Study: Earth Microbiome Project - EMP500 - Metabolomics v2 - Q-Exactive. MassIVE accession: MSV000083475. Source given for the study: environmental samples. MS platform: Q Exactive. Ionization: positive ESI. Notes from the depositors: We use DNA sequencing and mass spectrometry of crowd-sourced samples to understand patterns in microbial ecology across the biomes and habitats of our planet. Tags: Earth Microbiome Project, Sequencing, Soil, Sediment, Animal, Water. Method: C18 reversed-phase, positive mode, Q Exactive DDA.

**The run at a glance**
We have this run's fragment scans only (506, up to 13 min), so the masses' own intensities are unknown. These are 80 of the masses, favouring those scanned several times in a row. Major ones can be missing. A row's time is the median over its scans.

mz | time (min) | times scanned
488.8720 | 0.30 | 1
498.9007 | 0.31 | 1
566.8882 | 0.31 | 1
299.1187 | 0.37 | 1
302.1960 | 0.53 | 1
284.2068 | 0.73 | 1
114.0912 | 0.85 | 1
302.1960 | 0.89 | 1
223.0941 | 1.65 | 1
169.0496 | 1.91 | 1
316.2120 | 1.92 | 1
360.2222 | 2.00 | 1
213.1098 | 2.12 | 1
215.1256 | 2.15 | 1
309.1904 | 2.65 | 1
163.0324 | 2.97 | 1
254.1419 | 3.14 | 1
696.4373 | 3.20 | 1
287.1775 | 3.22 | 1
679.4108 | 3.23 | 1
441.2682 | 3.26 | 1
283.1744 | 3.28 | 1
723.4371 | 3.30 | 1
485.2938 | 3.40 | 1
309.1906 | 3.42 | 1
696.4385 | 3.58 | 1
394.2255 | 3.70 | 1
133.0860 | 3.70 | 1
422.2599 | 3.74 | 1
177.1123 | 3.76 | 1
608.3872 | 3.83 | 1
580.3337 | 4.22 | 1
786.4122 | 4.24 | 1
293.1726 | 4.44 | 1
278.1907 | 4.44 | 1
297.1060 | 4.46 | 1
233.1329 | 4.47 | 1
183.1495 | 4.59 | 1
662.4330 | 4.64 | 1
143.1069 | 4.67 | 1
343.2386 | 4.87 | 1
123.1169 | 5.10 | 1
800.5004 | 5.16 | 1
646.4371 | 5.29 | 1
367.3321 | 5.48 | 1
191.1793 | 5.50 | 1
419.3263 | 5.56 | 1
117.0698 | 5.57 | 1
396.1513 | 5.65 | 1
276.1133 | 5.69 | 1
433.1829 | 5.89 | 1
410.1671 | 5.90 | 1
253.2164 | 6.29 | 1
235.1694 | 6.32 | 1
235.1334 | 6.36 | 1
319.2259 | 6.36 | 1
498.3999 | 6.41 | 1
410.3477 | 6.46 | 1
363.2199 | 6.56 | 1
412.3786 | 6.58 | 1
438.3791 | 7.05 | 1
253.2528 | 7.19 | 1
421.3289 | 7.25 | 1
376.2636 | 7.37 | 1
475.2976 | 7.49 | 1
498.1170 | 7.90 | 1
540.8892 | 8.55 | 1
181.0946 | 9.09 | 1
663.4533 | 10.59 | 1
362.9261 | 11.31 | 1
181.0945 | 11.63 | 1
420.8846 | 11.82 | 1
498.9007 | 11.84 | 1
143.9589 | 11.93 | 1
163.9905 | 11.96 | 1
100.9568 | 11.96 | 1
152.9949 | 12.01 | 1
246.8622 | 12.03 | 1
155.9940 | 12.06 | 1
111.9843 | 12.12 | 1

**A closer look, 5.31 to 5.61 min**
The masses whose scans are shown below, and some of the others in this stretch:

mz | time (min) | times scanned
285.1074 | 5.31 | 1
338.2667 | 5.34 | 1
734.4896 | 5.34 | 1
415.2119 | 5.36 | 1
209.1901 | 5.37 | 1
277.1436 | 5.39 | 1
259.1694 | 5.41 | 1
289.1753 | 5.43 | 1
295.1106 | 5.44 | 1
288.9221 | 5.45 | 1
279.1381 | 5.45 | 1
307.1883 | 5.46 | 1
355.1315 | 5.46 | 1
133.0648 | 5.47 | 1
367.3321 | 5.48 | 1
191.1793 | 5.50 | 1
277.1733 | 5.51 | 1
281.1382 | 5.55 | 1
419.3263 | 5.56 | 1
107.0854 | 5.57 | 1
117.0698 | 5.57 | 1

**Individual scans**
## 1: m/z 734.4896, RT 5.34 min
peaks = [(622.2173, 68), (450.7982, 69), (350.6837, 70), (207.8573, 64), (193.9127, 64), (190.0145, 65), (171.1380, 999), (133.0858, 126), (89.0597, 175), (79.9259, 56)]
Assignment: [M+NH4]+ of C34H68O15, probably CCCCCCCC(=O)OCCOCCOCCOCCOCCOCCOCCOCCOCCOCCOCCOCCOCCO. Estimated probability 0.70. Class: Fatty Acyls.
Peak assignments:
- 89.0597 = C4H9O2+ (*CCOCCO)
- 133.0858 = C6H13O3+ (*CCOCCOCCO)
- 171.1380 = C10H19O2+ (*CCOC(=O)CCCCCCC)
Ranked candidates for C34H68O15 [M+NH4]+:
- CCCCCCCC(=O)OCCOCCOCCOCCOCCOCCOCCOCCOCCOCCOCCOCCOCCO 0.70
- CCCCC(CC)C(=O)OCCOCCOCCOCCOCCOCCOCCOCCOCCOCCOCCOCCOCCO 0.04
- something else 0.26

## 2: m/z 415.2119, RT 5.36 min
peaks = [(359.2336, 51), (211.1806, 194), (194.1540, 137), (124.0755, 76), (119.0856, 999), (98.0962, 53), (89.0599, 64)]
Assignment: Tentative composition C24H31O6+. Estimated probability 0.75.
Peak assignments:
- 119.0856 = C9H11+
Ranked candidates:
- Schizandrin, COc1cc2c(c(OC)c1OC)-c1c(cc(OC)c(OC)c1OC)CC(C)(O)C(C)C2 as [M+H-H2O]+ 0.38
- CCc1ccc(C2OC3COC(c4ccc(CC)cc4)OC3C(C(O)CO)O2)cc1 as [M+H]+ 0.05
- Dimethyldibenzylidene sorbitol, Cc1ccc(C2OC3COC(c4ccc(C)c(C)c4)OC3C(C(O)CO)O2)cc1C as [M+H]+ 0.04
- something else 0.53

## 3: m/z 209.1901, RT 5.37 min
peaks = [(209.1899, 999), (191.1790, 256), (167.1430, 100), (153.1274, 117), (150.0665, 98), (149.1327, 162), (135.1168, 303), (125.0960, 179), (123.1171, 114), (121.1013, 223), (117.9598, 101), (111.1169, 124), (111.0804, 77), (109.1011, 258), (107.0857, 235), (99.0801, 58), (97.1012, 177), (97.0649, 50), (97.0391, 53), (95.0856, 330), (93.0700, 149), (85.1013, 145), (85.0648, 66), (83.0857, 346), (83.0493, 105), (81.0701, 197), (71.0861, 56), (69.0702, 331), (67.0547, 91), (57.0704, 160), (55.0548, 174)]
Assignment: Ion formula C14H25O+; adduct and structure open. Estimated probability 1.00. Class: Fatty Acyls.
Peak assignments:
- 55.0548 = C4H7+
- 57.0704 = C4H9+
- 67.0547 = C5H7+
- 69.0702 = C5H9+
- 71.0861 = C5H11+
- 81.0701 = C6H9+
- 83.0493 = C5H7O+
- 83.0857 = C6H11+
- 85.0648 = C5H9O+
- 85.1013 = C6H13+
- 93.0700 = C7H9+
- 95.0856 = C7H11+
- 97.0649 = C6H9O+
- 97.1012 = C7H13+
- 99.0801 = C6H11O+
- 107.0857 = C8H11+
- 109.1011 = C8H13+
- 111.0804 = C7H11O+ (C7H14 lost)
- 111.1169 = C8H15+ (C6H10O lost)
- 121.1013 = C9H13+ (C5H12O lost)
- 123.1171 = C9H15+ (C5H10O lost)
- 125.0960 = C8H13O+ (C6H12 lost)
- 135.1168 = C10H15+ (C4H10O lost)
- 149.1327 = C11H17+ (C3H8O lost)
- 153.1274 = C10H17O+ (C4H8 lost)
- 167.1430 = C11H19O+ (C3H6 lost)
- 191.1790 = C14H23+ (H2O lost)
- 209.1899 = C14H25O+ (precursor)

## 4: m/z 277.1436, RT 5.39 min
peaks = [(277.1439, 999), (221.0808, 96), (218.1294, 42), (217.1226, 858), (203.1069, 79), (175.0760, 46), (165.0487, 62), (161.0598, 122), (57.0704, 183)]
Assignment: Ion formula C16H21O4+; adduct and structure open. Estimated probability 0.99.
Peak assignments:
- 57.0704 = C4H9+
- 161.0598 = C10H9O2+
- 175.0760 = C11H11O2+
- 203.1069 = C13H15O2+ (C3H6O2 lost)
- 217.1226 = C14H17O2+ (C2H4O2 lost)
- 221.0808 = C12H13O4+ (C4H8 lost)
- 277.1439 = C16H21O4+ (precursor)

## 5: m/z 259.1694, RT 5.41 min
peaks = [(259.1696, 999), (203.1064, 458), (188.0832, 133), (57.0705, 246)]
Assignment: Ion formula C17H23O2+; adduct and structure open. Estimated probability 0.99.
Peak assignments:
- 57.0705 = C4H9+
- 188.0832 = C12H12O2+•
- 203.1064 = C13H15O2+ (C4H8 lost)
- 259.1696 = C17H23O2+ (precursor)

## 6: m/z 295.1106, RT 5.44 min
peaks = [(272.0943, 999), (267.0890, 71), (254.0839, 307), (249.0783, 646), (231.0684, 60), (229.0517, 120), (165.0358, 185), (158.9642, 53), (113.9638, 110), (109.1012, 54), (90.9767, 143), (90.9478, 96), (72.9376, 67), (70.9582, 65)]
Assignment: Reads as iron adduct ion (FeC13H23N2O2+). Estimated probability 0.70.

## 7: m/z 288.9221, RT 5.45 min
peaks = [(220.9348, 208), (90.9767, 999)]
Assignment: Likely inorganic or metal-containing ion. This scan alone may not settle the call. Estimated probability 0.78.

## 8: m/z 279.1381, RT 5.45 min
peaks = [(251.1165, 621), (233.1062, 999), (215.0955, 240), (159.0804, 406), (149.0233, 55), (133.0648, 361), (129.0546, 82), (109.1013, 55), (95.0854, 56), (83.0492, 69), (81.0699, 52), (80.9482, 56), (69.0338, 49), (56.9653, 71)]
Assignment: Ion formula C19H19O2+; adduct and structure open. This scan alone may not settle the call. Some main peaks are unassigned, so the spectrum may be mixed.

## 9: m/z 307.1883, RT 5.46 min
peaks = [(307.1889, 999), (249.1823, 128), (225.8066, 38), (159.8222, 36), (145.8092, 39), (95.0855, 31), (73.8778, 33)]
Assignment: Tentative composition C16H28NaO4+. Estimated probability 0.74.
Peak assignments:
- 95.0855 = C7H11+
- 249.1823 = C14H26NaO2+ (C2H2O2 lost)
- 307.1889 = C16H28NaO4+ (precursor)

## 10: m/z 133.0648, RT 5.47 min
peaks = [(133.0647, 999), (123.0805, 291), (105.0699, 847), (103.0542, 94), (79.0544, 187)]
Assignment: Ion formula C9H9O+; adduct and structure open. Estimated probability 1.00. Class: Benzene and substituted derivatives.
Peak assignments:
- 79.0544 = C6H7+ (C3H2O lost)
- 103.0542 = C8H7+ (CH2O lost)
- 105.0699 = C8H9+ (CO lost)
- 133.0647 = C9H9O+ (precursor)

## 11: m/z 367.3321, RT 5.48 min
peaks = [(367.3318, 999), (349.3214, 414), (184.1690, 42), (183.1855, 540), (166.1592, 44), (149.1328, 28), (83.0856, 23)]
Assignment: [M+H]+ of C22H42N2O2, probably 1,13-diazacyclotetracosane-2,14-dione, O=C1CCCCCCCCCCNC(=O)CCCCCCCCCCN1. Estimated probability 0.77. Class: Lactams.
Peak assignments:
- 83.0856 = C6H11+
- 149.1328 = C11H17+
- 166.1592 = C11H20N+
- 183.1855 = C11H23N2+
- 184.1690 = C11H22NO+
- 349.3214 = C22H41N2O+ (H2O lost)
- 367.3318 = C22H43N2O2+ (precursor)
Ranked candidates for C22H42N2O2 [M+H]+:
- 1,13-diazacyclotetracosane-2,14-dione, O=C1CCCCCCCCCCNC(=O)CCCCCCCCCCN1 0.77
- something else 0.23

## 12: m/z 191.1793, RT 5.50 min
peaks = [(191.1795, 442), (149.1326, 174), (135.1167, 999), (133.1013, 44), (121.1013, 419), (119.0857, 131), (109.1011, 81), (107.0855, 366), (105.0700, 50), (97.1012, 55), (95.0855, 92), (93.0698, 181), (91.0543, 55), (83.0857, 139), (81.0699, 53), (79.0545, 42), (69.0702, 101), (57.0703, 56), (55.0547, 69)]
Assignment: Ion formula C14H23+; adduct and structure open. Estimated probability 1.00.
Peak assignments:
- 55.0547 = C4H7+
- 57.0703 = C4H9+
- 69.0702 = C5H9+
- 79.0545 = C6H7+
- 81.0699 = C6H9+
- 83.0857 = C6H11+
- 91.0543 = C7H7+
- 93.0698 = C7H9+ (C7H14 lost)
- 95.0855 = C7H11+ (C7H12 lost)
- 97.1012 = C7H13+ (C7H10 lost)
- 105.0700 = C8H9+ (C6H14 lost)
- 107.0855 = C8H11+ (C6H12 lost)
- 109.1011 = C8H13+ (C6H10 lost)
- 119.0857 = C9H11+ (C5H12 lost)
- 121.1013 = C9H13+ (C5H10 lost)
- 133.1013 = C10H13+ (C4H10 lost)
- 135.1167 = C10H15+ (C4H8 lost)
- 149.1326 = C11H17+ (C3H6 lost)
- 191.1795 = C14H23+ (precursor)

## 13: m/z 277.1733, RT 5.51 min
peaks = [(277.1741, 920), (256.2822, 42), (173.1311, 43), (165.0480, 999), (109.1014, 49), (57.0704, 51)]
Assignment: Ion C16H25N2S+, likely [M+H]+ of C16H24N2S; structure open. Estimated probability 0.78.
Peak assignments:
- 57.0704 = C4H9+
- 109.1014 = C8H13+
- 165.0480 = C8H9N2S+
- 277.1741 = C16H25N2S+ (precursor)

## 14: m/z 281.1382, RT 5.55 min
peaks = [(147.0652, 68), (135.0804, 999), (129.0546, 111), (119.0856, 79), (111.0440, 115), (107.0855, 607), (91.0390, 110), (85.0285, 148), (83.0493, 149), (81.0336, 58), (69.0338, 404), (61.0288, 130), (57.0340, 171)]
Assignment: Ion formula C15H21O5+; adduct and structure open. Estimated probability 1.00.
Peak assignments:
- 57.0340 = C3H5O+
- 61.0288 = C2H5O2+
- 69.0338 = C4H5O+
- 81.0336 = C5H5O+
- 83.0493 = C5H7O+
- 85.0285 = C4H5O2+
- 91.0390 = C3H7O3+
- 107.0855 = C8H11+
- 111.0440 = C6H7O2+
- 119.0856 = C9H11+
- 129.0546 = C6H9O3+
- 135.0804 = C9H11O+
- 147.0652 = C6H11O4+
Ranked candidates for C15H22O6 [M+H-H2O]+:
- Cc1ccc(C2OC(CO)C(O)C(C(O)CO)O2)cc1C 0.27
- Cc1ccc(C2OCC(O)C(C(O)C(O)CO)O2)cc1C 0.09
- Cc1ccc(C2OCC(O)C(C(O)C(O)CO)O2)c(C)c1 0.07
- something else 0.57

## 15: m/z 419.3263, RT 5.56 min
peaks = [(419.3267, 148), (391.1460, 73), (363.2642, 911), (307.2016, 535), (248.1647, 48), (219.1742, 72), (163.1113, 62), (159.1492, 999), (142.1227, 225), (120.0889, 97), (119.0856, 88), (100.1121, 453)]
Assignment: Ion C25H43N2O3+, likely [M+H]+ of C25H42N2O3; structure open. Estimated probability 1.00. Class: Benzene and substituted derivatives.
Peak assignments:
- 100.1121 = C6H14N+
- 119.0856 = C9H11+
- 142.1227 = C8H16NO+
- 159.1492 = C8H19N2O+
- 163.1113 = C11H15O+
- 219.1742 = C15H23O+
- 248.1647 = C15H22NO2+
- 307.2016 = C17H27N2O3+
- 363.2642 = C21H35N2O3+ (C4H8 lost)
- 419.3267 = C25H43N2O3+ (precursor)
Ranked candidates for C25H42N2O3 [M+H]+:
- CC(=O)NCCCCCCNC(=O)CCc1cc(C(C)(C)C)c(O)c(C(C)(C)C)c1 (in silico) 0.18
- something else 0.82

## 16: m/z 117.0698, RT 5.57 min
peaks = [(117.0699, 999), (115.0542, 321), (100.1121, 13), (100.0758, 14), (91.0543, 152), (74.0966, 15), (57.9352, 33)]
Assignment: Ion formula C9H9+; adduct and structure open.

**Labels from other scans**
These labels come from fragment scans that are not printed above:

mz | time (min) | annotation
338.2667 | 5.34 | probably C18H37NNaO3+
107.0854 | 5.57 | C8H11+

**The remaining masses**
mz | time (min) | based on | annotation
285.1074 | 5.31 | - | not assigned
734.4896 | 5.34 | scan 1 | likely CCCCCCCC(=O)OCCOCCOCCOCCOCCOCCOCCOCCOCCOCCOCCOCCOCCO, C34H68O15 [M+NH4]+, usually a lab contaminant
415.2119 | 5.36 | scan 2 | tentatively C24H31O6+
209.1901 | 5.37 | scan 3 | C14H25O+
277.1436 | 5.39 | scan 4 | C16H21O4+
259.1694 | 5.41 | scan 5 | C17H23O2+
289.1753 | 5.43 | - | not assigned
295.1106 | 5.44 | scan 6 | probably an iron adduct ion
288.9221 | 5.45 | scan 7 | probably an inorganic or metal-containing ion
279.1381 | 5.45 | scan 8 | probably C19H19O2+ (the spectrum may be mixed)
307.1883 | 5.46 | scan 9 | tentatively C16H28NaO4+
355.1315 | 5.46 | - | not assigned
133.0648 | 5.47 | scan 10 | C9H9O+
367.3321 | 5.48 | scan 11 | likely 1,13-diazacyclotetracosane-2,14-dione, C22H42N2O2 [M+H]+, usually a lab contaminant
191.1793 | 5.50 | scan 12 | C14H23+
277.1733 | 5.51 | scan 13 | probably C16H24N2S [M+H]+
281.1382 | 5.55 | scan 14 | C15H21O5+
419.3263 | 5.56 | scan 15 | probably C25H42N2O3 [M+H]+
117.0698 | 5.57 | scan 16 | probably C9H9+